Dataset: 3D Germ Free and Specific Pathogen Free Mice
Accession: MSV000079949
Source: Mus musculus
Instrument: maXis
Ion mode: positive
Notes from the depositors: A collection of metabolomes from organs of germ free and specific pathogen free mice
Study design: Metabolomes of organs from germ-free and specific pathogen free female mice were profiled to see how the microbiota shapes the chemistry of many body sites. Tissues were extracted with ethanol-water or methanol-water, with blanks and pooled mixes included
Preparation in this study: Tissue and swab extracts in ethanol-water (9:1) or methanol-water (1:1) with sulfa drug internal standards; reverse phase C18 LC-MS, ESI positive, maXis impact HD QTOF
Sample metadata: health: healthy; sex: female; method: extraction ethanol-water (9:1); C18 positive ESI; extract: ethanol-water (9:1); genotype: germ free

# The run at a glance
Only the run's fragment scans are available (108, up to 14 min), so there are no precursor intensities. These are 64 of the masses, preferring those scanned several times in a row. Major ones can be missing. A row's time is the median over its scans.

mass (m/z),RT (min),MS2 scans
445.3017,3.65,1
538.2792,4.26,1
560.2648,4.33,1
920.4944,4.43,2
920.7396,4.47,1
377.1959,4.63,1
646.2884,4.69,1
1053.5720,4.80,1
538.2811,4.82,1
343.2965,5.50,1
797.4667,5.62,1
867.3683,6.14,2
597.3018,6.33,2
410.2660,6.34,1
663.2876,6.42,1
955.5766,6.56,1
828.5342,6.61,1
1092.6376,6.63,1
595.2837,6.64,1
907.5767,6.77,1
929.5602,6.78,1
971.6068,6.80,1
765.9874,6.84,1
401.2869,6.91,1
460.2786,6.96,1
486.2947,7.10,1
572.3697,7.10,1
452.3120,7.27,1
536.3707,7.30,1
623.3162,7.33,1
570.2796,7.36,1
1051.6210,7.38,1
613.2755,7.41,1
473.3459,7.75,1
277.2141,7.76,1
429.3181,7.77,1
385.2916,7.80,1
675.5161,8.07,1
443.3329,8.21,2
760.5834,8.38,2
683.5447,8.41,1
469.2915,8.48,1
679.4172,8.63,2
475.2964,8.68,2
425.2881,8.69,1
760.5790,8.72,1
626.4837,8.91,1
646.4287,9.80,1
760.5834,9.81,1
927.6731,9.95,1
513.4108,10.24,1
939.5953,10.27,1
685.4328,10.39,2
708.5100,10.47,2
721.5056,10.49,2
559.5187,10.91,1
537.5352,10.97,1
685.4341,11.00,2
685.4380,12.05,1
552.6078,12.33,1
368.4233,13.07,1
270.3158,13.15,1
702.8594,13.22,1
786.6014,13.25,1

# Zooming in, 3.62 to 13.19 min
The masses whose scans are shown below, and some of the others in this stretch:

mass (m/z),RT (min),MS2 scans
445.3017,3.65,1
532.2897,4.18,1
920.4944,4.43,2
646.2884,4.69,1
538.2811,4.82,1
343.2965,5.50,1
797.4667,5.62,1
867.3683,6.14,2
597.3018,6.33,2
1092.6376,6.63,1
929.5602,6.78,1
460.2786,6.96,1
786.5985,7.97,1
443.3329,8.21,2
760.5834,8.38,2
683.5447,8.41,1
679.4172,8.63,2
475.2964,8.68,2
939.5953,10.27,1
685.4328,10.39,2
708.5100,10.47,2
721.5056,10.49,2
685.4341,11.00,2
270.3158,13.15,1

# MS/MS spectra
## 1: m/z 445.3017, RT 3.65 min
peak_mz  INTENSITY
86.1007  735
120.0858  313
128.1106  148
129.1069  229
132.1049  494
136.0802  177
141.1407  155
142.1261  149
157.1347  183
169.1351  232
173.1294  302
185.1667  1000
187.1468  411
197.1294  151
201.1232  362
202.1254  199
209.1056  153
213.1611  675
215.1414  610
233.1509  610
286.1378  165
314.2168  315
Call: Peaks explained: 233.1509 C10H21N2O4+, 201.1232 C9H17N2O3+, 197.1294 C10H17N2O2+, 173.1294 C8H17N2O2+. Tentative composition C21H41N4O6+.

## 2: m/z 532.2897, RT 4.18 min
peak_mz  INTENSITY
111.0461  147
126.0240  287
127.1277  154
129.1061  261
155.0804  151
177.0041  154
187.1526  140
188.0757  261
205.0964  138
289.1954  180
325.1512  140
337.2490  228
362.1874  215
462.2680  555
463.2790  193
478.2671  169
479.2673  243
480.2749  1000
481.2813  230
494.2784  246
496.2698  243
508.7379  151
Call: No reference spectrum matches. No formula scored well. Losses from the precursor: 2 H2O to 496.2698.

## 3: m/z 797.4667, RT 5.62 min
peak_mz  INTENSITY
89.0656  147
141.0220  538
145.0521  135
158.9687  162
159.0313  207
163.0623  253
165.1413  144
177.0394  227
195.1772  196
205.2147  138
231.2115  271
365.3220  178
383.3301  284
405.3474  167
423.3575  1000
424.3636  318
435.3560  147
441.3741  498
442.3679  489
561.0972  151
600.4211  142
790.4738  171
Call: Ion formula C42H69O14+; adduct and structure open. This scan alone may not settle the call. Much of the strong signal is not assigned to this ion.

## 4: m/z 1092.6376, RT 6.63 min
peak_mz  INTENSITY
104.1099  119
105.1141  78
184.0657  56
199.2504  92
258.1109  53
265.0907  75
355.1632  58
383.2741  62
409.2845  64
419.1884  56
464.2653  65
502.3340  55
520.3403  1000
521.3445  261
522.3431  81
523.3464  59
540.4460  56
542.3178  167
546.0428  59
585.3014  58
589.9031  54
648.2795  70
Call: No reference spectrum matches. No formula scored well. Low-mass fragments fit 105.1141 C3H13N4+.

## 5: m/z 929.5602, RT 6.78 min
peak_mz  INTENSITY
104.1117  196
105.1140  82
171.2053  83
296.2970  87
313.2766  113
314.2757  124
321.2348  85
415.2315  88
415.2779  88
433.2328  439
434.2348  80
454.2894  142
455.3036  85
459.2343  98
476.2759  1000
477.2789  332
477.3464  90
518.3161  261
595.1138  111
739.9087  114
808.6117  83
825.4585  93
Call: Tentative composition C42H88N2NaO14P2+. This ion alone may not settle the call.

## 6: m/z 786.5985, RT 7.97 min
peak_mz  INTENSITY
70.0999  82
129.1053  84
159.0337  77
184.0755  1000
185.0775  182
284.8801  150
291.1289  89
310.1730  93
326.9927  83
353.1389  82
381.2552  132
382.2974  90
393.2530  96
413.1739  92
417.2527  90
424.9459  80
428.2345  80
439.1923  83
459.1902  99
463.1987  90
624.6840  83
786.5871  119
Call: Assigned product ions: 428.2345 C25H35NO3P+, 417.2527 C25H38O3P+, 393.2530 C23H38O3P+, 382.2974 C22H40NO4+, 381.2552 C22H38O3P+, 184.0755 C12H10NO+. Tentative composition C44H85NO8P+.

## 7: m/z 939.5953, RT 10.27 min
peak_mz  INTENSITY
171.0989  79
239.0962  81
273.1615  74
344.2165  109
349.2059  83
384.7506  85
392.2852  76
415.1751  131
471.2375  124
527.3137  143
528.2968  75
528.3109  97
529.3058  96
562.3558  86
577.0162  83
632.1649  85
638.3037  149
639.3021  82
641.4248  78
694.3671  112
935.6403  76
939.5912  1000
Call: Tentative composition C56H84NaO10+. This spectrum alone may not be enough to confirm it.

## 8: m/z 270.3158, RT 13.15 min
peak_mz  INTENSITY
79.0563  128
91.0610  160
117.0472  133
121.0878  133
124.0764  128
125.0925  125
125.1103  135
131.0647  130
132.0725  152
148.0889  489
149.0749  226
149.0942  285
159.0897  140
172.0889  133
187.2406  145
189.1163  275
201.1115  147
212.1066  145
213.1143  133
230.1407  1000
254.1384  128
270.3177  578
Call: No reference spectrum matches. No formula scored well.

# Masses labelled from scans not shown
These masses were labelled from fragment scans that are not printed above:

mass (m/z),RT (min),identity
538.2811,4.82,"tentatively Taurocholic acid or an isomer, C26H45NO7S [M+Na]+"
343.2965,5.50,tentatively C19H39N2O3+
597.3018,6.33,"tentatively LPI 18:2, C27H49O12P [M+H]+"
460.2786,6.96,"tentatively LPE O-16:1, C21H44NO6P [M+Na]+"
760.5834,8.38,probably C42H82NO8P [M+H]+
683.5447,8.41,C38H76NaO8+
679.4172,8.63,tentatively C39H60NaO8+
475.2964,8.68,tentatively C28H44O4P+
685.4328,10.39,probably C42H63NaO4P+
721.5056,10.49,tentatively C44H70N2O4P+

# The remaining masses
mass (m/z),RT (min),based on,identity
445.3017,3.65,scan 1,tentatively C21H41N4O6+
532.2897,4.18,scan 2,unlabelled
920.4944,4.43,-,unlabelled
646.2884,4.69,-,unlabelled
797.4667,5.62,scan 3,probably C42H69O14+ (the spectrum may be mixed)
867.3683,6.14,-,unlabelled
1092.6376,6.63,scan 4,unlabelled
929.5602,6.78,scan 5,tentatively C42H88N2NaO14P2+
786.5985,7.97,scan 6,tentatively C44H85NO8P+
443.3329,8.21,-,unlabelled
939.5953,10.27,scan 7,tentatively C56H84NaO10+
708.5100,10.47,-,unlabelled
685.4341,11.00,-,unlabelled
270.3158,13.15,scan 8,unlabelled